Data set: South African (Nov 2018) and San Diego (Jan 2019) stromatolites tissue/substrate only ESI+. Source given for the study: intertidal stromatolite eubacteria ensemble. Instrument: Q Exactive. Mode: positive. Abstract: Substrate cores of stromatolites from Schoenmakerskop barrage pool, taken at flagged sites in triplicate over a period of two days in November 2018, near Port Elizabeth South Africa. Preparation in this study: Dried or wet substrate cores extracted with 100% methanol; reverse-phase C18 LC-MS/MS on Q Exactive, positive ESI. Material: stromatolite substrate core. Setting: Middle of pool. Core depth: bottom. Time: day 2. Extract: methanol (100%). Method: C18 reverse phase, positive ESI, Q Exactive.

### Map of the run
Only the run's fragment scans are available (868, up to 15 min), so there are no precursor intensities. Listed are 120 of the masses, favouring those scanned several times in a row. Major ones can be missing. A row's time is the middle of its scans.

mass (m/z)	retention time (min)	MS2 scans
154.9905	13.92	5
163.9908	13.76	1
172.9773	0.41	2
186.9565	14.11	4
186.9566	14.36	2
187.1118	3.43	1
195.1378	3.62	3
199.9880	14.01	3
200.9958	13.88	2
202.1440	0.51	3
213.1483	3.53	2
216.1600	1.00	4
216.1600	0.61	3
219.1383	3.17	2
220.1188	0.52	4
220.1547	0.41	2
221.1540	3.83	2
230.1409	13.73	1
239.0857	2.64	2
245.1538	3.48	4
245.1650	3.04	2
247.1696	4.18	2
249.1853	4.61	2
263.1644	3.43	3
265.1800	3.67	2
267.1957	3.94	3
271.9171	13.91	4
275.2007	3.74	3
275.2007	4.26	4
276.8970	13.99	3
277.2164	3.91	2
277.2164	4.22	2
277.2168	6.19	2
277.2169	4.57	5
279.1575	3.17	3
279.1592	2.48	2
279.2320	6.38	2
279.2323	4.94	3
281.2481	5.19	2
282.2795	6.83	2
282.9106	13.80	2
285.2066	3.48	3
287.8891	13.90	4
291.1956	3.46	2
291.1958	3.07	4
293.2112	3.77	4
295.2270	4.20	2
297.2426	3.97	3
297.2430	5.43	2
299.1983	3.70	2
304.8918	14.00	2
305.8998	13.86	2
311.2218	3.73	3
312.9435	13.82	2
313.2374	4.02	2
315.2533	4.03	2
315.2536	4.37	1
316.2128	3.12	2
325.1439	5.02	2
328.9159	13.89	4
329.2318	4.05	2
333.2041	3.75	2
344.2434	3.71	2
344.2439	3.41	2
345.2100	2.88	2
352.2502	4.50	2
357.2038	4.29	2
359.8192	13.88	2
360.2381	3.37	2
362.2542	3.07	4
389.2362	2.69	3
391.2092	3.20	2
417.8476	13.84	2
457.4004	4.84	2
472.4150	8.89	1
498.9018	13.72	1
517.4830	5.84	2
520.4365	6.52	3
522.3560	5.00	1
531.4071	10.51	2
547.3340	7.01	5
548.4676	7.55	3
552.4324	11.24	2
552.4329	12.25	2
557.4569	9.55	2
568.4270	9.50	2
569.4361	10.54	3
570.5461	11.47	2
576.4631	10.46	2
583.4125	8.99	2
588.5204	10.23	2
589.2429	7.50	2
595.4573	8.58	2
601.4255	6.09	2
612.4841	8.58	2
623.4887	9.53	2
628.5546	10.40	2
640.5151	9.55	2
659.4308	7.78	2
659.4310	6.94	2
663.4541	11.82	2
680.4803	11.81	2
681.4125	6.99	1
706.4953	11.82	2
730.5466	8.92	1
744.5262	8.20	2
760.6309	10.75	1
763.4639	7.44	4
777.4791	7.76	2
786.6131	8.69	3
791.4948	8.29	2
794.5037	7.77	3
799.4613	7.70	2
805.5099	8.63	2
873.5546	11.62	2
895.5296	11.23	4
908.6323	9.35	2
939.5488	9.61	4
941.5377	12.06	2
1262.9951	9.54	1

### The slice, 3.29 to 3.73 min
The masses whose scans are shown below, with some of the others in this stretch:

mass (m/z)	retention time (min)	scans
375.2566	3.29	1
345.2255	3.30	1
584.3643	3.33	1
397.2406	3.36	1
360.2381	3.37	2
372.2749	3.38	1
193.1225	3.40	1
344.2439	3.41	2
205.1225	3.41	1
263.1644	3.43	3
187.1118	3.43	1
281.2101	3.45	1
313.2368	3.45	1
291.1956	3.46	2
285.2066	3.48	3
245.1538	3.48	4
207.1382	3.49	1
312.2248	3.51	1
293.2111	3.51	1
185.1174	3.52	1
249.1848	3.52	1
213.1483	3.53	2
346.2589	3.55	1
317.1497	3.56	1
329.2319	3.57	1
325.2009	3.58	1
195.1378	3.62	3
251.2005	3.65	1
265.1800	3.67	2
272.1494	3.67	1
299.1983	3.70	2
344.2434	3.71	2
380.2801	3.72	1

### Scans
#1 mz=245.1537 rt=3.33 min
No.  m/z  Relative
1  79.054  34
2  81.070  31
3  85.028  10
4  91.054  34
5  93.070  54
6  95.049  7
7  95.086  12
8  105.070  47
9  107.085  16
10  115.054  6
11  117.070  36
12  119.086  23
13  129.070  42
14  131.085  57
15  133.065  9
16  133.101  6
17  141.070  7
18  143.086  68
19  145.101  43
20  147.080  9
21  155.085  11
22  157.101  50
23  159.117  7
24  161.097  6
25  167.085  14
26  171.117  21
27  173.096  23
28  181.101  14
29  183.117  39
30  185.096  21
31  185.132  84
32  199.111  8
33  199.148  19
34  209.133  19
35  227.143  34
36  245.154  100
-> Ion formula C16H21O2+; adduct and structure open.
Peak formulas, by exact mass: 79.054 C6H7+ | 81.070 C6H9+ | 85.028 C4H5O2+ | 91.054 C7H7+ | 93.070 C7H9+ | 95.049 C6H7O+ | 95.086 C7H11+ | 105.070 C8H9+ | 107.085 C8H11+ | 115.054 C9H7+ | 117.070 C9H9+ | 119.086 C9H11+ | 129.070 C10H9+ | 131.085 C10H11+ | 133.065 C9H9O+ | 133.101 C10H13+ | 141.070 C11H9+ | 143.086 C11H11+ | 145.101 C11H13+ | 147.080 C10H11O+ | 155.085 C12H11+ | 157.101 C12H13+ | 159.117 C12H15+ | 161.097 C11H13O+ | 167.085 C13H11+ | 171.117 C13H15+ | 173.096 C12H13O+ | 181.101 C14H13+ | 183.117 C14H15+ | 185.096 C13H13O+ | 185.132 C14H17+ | 199.111 C14H15O+ | 199.148 C15H19+ | 209.133 C16H17+ | 227.143 C16H19O+ | 245.154 precursor

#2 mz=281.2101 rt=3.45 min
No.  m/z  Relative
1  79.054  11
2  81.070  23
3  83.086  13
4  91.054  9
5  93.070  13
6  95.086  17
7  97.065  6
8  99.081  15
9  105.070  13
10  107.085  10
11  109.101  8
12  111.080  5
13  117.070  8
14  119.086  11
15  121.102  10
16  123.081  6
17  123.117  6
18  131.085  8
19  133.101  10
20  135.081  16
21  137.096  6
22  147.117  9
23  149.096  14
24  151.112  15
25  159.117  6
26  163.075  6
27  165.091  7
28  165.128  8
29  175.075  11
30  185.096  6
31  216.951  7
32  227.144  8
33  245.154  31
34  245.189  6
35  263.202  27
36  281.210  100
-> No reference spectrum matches. No formula scored well. Mass differences fit 2 H2O to 245.189. Small ions: 165.128 C11H17O+, 151.112 C10H15O+, 149.096 C10H13O+, 147.117 C11H15+, 137.096 C9H13O+, 135.081 C9H11O+, 133.101 C10H13+, 123.117 C9H15+, 123.081 C8H11O+, 121.102 C9H13+, 119.086 C9H11+, 111.080 C7H11O+, 109.101 C8H13+, 107.085 C8H11+, 105.070 C8H9+, 99.081 C6H11O+, 97.065 C6H9O+, 95.086 C7H11+, 93.070 C7H9+, 91.054 C7H7+, 83.086 C6H11+, 81.070 C6H9+, 79.054 C6H7+.

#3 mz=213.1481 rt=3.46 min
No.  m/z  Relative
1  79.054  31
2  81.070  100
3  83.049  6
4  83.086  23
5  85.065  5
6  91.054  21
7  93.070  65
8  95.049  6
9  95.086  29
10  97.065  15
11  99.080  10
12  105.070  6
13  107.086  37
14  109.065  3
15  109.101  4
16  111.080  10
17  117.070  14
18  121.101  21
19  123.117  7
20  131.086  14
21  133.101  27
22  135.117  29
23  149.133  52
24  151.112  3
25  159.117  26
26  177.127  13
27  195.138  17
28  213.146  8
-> Ion formula C12H21O3+; adduct and structure open.
Peak formulas, by exact mass: 79.054 C6H7+ | 81.070 C6H9+ | 83.049 C5H7O+ | 83.086 C6H11+ | 85.065 C5H9O+ | 91.054 C7H7+ | 93.070 C7H9+ | 95.049 C6H7O+ | 95.086 C7H11+ | 97.065 C6H9O+ | 99.080 C6H11O+ | 105.070 C8H9+ | 107.086 C8H11+ | 109.101 C8H13+ | 111.080 C7H11O+ | 117.070 C9H9+ | 121.101 C9H13+ | 123.117 C9H15+ | 131.086 C10H11+ | 133.101 C10H13+ | 135.117 C10H15+ | 149.133 C11H17+ | 159.117 C12H15+ | 177.127 C12H17O+ | 195.138 C12H19O2+

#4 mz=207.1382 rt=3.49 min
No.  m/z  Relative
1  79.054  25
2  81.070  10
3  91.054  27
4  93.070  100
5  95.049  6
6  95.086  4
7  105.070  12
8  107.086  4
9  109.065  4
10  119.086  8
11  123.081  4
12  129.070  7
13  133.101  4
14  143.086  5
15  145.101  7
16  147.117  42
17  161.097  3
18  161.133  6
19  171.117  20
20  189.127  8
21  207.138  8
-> Ion formula C13H19O2+; adduct and structure open.
Peak formulas, by exact mass: 79.054 C6H7+ | 81.070 C6H9+ | 91.054 C7H7+ | 93.070 C7H9+ | 95.049 C6H7O+ | 95.086 C7H11+ | 105.070 C8H9+ | 107.086 C8H11+ | 119.086 C9H11+ | 129.070 C10H9+ | 143.086 C11H11+ | 145.101 C11H13+ | 147.117 C11H15+ | 161.133 C12H17+ | 171.117 C13H15+ | 189.127 C13H17O+ | 207.138 precursor

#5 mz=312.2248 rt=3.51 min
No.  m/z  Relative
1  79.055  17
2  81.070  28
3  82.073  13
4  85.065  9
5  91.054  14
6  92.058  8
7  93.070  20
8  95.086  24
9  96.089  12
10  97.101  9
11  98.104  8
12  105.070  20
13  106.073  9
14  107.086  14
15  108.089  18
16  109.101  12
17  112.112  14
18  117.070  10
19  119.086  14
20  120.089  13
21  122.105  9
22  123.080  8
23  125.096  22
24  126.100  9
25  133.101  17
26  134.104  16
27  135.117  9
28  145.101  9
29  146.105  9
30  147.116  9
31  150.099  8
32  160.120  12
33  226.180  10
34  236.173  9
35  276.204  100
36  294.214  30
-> Ion formula C18H31O4+; adduct and structure open. What was isolated is the M+1 isotope of that ion.

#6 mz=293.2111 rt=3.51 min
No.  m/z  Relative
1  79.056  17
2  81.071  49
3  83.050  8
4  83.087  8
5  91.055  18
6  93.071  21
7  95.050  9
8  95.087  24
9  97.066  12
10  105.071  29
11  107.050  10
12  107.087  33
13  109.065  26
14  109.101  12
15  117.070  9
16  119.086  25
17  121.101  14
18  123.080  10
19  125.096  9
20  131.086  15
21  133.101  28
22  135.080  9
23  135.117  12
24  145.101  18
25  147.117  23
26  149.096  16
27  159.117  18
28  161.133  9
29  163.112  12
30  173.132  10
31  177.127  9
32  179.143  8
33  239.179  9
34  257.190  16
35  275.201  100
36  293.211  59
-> Ion formula C18H29O3+; adduct and structure open.
Peak formulas, by exact mass: 109.065 C7H9O+ | 109.101 C8H13+ | 117.070 C9H9+ | 119.086 C9H11+ | 121.101 C9H13+ | 123.080 C8H11O+ | 125.096 C8H13O+ | 131.086 C10H11+ | 133.101 C10H13+ | 135.080 C9H11O+ | 135.117 C10H15+ | 145.101 C11H13+ | 147.117 C11H15+ | 149.096 C10H13O+ | 159.117 C12H15+ | 161.133 C12H17+ | 163.112 C11H15O+ | 173.132 C13H17+ | 177.127 C12H17O+ | 179.143 C12H19O+ | 239.179 C18H23+ | 257.190 C18H25O+ | 275.201 C18H27O2+ | 293.211 precursor

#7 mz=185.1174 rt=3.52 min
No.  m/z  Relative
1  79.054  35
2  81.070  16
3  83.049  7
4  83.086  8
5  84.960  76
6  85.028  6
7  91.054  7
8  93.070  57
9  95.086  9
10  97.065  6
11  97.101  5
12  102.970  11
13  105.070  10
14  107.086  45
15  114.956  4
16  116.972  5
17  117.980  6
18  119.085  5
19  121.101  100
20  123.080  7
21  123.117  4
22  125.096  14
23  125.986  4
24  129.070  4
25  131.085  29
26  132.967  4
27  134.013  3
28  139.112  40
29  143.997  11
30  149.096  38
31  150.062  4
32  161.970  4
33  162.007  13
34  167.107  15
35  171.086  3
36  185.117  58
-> Ion formula C10H17O3+; adduct and structure open.
Peak formulas, by exact mass: 79.054 C6H7+ | 81.070 C6H9+ | 83.049 C5H7O+ | 83.086 C6H11+ | 85.028 C4H5O2+ | 91.054 C7H7+ | 93.070 C7H9+ | 95.086 C7H11+ | 97.065 C6H9O+ | 97.101 C7H13+ | 105.070 C8H9+ | 107.086 C8H11+ | 119.085 C9H11+ | 121.101 C9H13+ | 123.080 C8H11O+ | 125.096 C8H13O+ | 131.085 C10H11+ | 139.112 C9H15O+ | 149.096 C10H13O+ | 167.107 C10H15O2+ | 185.117 precursor

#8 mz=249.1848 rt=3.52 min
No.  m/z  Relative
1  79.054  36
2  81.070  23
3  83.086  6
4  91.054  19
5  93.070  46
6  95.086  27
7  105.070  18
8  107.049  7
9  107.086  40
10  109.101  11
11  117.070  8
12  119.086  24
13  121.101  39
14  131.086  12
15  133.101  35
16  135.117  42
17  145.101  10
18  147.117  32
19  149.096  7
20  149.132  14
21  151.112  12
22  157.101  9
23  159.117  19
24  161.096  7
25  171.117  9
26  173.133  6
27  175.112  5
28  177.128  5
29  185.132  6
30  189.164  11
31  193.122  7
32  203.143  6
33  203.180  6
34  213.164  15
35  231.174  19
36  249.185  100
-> Ion formula C16H25O2+; adduct and structure open.
Peak formulas, by exact mass: 79.054 C6H7+ | 81.070 C6H9+ | 83.086 C6H11+ | 91.054 C7H7+ | 93.070 C7H9+ | 95.086 C7H11+ | 105.070 C8H9+ | 107.049 C7H7O+ | 107.086 C8H11+ | 109.101 C8H13+ | 117.070 C9H9+ | 119.086 C9H11+ | 121.101 C9H13+ | 131.086 C10H11+ | 133.101 C10H13+ | 135.117 C10H15+ | 145.101 C11H13+ | 147.117 C11H15+ | 149.096 C10H13O+ | 149.132 C11H17+ | 151.112 C10H15O+ | 159.117 C12H15+ | 161.096 C11H13O+ | 171.117 C13H15+ | 173.133 C13H17+ | 175.112 C12H15O+ | 177.128 C12H17O+ | 185.132 C14H17+ | 189.164 C14H21+ | 193.122 C12H17O2+ | 203.143 C14H19O+ | 203.180 C15H23+ | 213.164 C16H21+ | 231.174 C16H23O+ | 249.185 precursor

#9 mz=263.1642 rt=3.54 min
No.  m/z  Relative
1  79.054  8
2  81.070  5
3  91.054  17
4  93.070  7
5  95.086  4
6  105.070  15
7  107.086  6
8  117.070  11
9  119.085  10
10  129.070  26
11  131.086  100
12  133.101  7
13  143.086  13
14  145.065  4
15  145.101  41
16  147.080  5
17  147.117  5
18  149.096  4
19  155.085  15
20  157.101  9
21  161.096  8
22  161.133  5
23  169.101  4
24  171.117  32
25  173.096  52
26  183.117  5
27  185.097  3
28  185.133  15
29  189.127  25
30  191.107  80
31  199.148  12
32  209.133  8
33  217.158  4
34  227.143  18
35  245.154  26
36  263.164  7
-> Ion formula C16H23O3+; adduct and structure open.
Ranked candidates for C16H24O4 [M+H-H2O]+: CCC(=O)C=CC1CCC(O)C1CC=CCCC(=O)O 0.10 | not listed 0.90
Peak formulas, by exact mass: 79.054 C6H7+ | 81.070 C6H9+ | 91.054 C7H7+ | 93.070 C7H9+ | 105.070 C8H9+ | 107.086 C8H11+ | 117.070 C9H9+ | 119.085 C9H11+ | 129.070 C10H9+ | 131.086 C10H11+ | 133.101 C10H13+ | 143.086 C11H11+ | 145.101 C11H13+ | 147.080 C10H11O+ | 147.117 C11H15+ | 149.096 C10H13O+ | 157.101 C12H13+ | 161.096 C11H13O+ | 161.133 C12H17+ | 171.117 C13H15+ | 173.096 C12H13O+ | 183.117 C14H15+ | 185.133 C14H17+ | 189.127 C13H17O+ | 191.107 C12H15O2+ | 199.148 C15H19+ | 209.133 C16H17+ | 227.143 C16H19O+ | 245.154 C16H21O2+ | 263.164 precursor

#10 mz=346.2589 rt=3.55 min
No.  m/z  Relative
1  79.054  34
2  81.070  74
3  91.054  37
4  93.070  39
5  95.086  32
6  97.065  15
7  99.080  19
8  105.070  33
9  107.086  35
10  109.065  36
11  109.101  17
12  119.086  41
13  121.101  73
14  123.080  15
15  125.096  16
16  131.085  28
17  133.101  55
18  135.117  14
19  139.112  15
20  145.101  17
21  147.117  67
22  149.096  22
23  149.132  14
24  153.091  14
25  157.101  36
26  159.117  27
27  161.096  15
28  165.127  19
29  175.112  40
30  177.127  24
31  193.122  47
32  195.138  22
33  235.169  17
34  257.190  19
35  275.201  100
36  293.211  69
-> C18H36NO5+; most likely C18H32O5 as [M+NH4]+. No structure assigned.
Peak formulas, by exact mass: 79.054 C6H7+ | 81.070 C6H9+ | 91.054 C7H7+ | 93.070 C7H9+ | 95.086 C7H11+ | 97.065 C6H9O+ | 99.080 C6H11O+ | 105.070 C8H9+ | 107.086 C8H11+ | 109.065 C7H9O+ | 109.101 C8H13+ | 119.086 C9H11+ | 121.101 C9H13+ | 123.080 C8H11O+ | 125.096 C8H13O+ | 131.085 C10H11+ | 133.101 C10H13+ | 135.117 C10H15+ | 139.112 C9H15O+ | 145.101 C11H13+ | 147.117 C11H15+ | 149.096 C10H13O+ | 149.132 C11H17+ | 153.091 C9H13O2+ | 157.101 C12H13+ | 159.117 C12H15+ | 161.096 C11H13O+ | 165.127 C11H17O+ | 175.112 C12H15O+ | 177.127 C12H17O+ | 235.169 C15H23O2+ | 257.190 C18H25O+ | 275.201 C18H27O2+ | 293.211 C18H29O3+

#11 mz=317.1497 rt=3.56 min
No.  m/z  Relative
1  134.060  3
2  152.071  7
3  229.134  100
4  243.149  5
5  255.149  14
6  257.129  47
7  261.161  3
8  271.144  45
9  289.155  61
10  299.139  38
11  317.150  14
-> C17H21N2O4+; most likely C17H20N2O4 as [M+H]+. No structure assigned.
Ranked candidates for C17H20N2O4 [M+H]+: CCC1=C(C)C(=O)NC1=Cc1[nH]c(C=O)c(CCC(=O)O)c1C (in silico) 0.11 | CCC1=C(C)C(=Cc2[nH]c(C=O)c(CCC(=O)O)c2C)NC1=O (in silico) 0.05 | not listed 0.84
Peak formulas, by exact mass: 152.071 C8H10NO2+ | 229.134 C14H17N2O+ | 243.149 C15H19N2O+ | 255.149 C16H19N2O+ | 257.129 C15H17N2O2+ | 271.144 C16H19N2O2+ | 289.155 C16H21N2O3+ | 299.139 C17H19N2O3+ | 317.150 precursor

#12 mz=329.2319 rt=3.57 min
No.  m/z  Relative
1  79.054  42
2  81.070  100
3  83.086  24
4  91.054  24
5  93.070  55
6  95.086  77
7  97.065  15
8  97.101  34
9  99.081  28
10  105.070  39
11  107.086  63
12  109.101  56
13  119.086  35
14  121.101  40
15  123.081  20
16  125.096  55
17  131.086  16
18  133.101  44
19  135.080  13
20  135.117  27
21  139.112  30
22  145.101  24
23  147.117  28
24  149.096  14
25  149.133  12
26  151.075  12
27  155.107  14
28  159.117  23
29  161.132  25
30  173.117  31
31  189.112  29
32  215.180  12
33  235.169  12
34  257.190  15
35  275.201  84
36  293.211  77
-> Elutes with scan 10, and together they fit one molecule, C18H32O5, as [M+NH4]+ there and [M+H]+ here. So this ion is probably C18H33O5+.
Peak formulas, by exact mass: 79.054 C6H7+ | 81.070 C6H9+ | 83.086 C6H11+ | 91.054 C7H7+ | 93.070 C7H9+ | 95.086 C7H11+ | 97.065 C6H9O+ | 97.101 C7H13+ | 99.081 C6H11O+ | 105.070 C8H9+ | 107.086 C8H11+ | 109.101 C8H13+ | 119.086 C9H11+ | 121.101 C9H13+ | 123.081 C8H11O+ | 125.096 C8H13O+ | 131.086 C10H11+ | 133.101 C10H13+ | 135.080 C9H11O+ | 135.117 C10H15+ | 139.112 C9H15O+ | 145.101 C11H13+ | 147.117 C11H15+ | 149.096 C10H13O+ | 149.133 C11H17+ | 151.075 C9H11O2+ | 155.107 C9H15O2+ | 159.117 C12H15+ | 161.132 C12H17+ | 173.117 C9H17O3+ | 189.112 C9H17O4+ | 215.180 C16H23+ | 235.169 C15H23O2+ | 257.190 C18H25O+ | 275.201 C18H27O2+ | 293.211 C18H29O3+

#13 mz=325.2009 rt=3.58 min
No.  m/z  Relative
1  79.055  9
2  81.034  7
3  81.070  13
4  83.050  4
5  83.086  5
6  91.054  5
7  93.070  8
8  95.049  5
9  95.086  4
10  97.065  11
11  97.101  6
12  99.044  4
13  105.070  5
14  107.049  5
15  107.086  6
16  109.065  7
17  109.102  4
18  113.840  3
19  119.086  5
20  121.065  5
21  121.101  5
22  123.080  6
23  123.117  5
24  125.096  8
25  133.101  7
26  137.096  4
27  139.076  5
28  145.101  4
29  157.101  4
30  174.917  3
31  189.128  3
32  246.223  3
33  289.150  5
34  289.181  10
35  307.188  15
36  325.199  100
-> Ion formula C18H29O5+; adduct and structure open.
Peak formulas, by exact mass: 79.055 C6H7+ | 81.034 C5H5O+ | 81.070 C6H9+ | 83.050 C5H7O+ | 83.086 C6H11+ | 91.054 C7H7+ | 93.070 C7H9+ | 95.049 C6H7O+ | 95.086 C7H11+ | 97.065 C6H9O+ | 97.101 C7H13+ | 99.044 C5H7O2+ | 105.070 C8H9+ | 107.049 C7H7O+ | 107.086 C8H11+ | 109.065 C7H9O+ | 109.102 C8H13+ | 119.086 C9H11+ | 121.065 C8H9O+ | 121.101 C9H13+ | 123.080 C8H11O+ | 123.117 C9H15+ | 125.096 C8H13O+ | 133.101 C10H13+ | 137.096 C9H13O+ | 139.076 C8H11O2+ | 145.101 C11H13+ | 157.101 C12H13+ | 189.128 C13H17O+ | 289.181 C18H25O3+ | 325.199 precursor

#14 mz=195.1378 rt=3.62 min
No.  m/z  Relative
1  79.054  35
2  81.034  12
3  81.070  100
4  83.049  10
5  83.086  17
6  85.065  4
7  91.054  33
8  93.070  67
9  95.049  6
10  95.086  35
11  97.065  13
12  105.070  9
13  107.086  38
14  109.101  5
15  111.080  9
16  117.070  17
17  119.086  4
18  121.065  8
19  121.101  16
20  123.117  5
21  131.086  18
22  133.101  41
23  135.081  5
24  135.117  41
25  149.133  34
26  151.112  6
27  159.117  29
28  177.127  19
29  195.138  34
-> Ion formula C12H19O2+; adduct and structure open.
Peak formulas, by exact mass: 79.054 C6H7+ | 81.034 C5H5O+ | 81.070 C6H9+ | 83.049 C5H7O+ | 83.086 C6H11+ | 85.065 C5H9O+ | 91.054 C7H7+ | 93.070 C7H9+ | 95.049 C6H7O+ | 95.086 C7H11+ | 97.065 C6H9O+ | 105.070 C8H9+ | 107.086 C8H11+ | 109.101 C8H13+ | 111.080 C7H11O+ | 117.070 C9H9+ | 119.086 C9H11+ | 121.065 C8H9O+ | 121.101 C9H13+ | 123.117 C9H15+ | 131.086 C10H11+ | 133.101 C10H13+ | 135.081 C9H11O+ | 135.117 C10H15+ | 149.133 C11H17+ | 151.112 C10H15O+ | 159.117 C12H15+ | 177.127 C12H17O+ | 195.138 precursor

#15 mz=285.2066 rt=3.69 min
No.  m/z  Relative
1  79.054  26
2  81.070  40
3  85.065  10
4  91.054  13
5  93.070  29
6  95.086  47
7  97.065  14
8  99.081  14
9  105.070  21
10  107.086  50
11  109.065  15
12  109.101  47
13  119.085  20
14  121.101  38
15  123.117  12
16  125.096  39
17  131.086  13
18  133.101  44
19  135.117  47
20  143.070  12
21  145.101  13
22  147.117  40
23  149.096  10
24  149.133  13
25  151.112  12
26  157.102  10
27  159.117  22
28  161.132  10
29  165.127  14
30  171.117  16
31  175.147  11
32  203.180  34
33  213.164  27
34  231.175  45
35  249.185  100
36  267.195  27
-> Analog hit: FA 18:2;O3 | [M+H-H2O]+ | delta -26.0157 | -C2H2. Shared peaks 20, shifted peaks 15. That gives C16H29O4+. The formula is firmer than the structure.
Peak formulas, by exact mass: 79.054 C6H7+ | 81.070 C6H9+ | 85.065 C5H9O+ | 91.054 C7H7+ | 93.070 C7H9+ | 95.086 C7H11+ | 97.065 C6H9O+ | 99.081 C6H11O+ | 105.070 C8H9+ | 107.086 C8H11+ | 109.065 C7H9O+ | 109.101 C8H13+ | 119.085 C9H11+ | 121.101 C9H13+ | 123.117 C9H15+ | 125.096 C8H13O+ | 131.086 C10H11+ | 133.101 C10H13+ | 135.117 C10H15+ | 145.101 C11H13+ | 147.117 C11H15+ | 149.096 C10H13O+ | 149.133 C11H17+ | 151.112 C10H15O+ | 165.127 C11H17O+ | 171.117 C13H15+ | 203.180 C15H23+ | 213.164 C16H21+ | 231.175 C16H23O+ | 249.185 C16H25O2+ | 267.195 C16H27O3+

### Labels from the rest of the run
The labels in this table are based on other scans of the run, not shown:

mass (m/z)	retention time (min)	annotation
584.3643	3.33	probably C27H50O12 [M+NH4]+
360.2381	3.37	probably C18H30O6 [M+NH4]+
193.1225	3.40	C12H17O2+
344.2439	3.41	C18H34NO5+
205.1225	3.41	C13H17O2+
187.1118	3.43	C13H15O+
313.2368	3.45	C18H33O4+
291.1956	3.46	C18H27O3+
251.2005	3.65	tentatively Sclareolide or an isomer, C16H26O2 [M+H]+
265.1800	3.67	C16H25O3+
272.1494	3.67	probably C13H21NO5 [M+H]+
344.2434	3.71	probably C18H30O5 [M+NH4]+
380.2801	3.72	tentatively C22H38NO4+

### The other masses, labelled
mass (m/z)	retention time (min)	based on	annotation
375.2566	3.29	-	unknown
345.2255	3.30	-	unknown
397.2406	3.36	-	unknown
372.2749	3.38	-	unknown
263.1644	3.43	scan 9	C16H23O3+
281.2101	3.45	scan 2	unknown
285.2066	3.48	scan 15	C16H29O4+
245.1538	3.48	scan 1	C16H21O2+
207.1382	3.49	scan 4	C13H19O2+
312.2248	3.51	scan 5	perhaps an isotope peak of C18H31O4+
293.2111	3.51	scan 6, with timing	probably [M+H-2H2O]+ of the molecule that gives 346.2589 (C18H32O5)
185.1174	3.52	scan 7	C10H17O3+
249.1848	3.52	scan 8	C16H25O2+
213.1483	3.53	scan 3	C12H21O3+
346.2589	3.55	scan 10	probably C18H32O5 [M+NH4]+
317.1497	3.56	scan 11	probably C17H20N2O4 [M+H]+
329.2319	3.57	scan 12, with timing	probably [M+H]+ of the molecule that gives 346.2589 (C18H32O5)
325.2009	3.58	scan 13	C18H29O5+
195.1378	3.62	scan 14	C12H19O2+
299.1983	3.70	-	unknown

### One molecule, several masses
- At 3.55 min, 3 masses probably come from one molecule, C18H32O5: 346.2589 [M+NH4]+, 329.2319 [M+H]+ and 293.2111 [M+H-2H2O]+.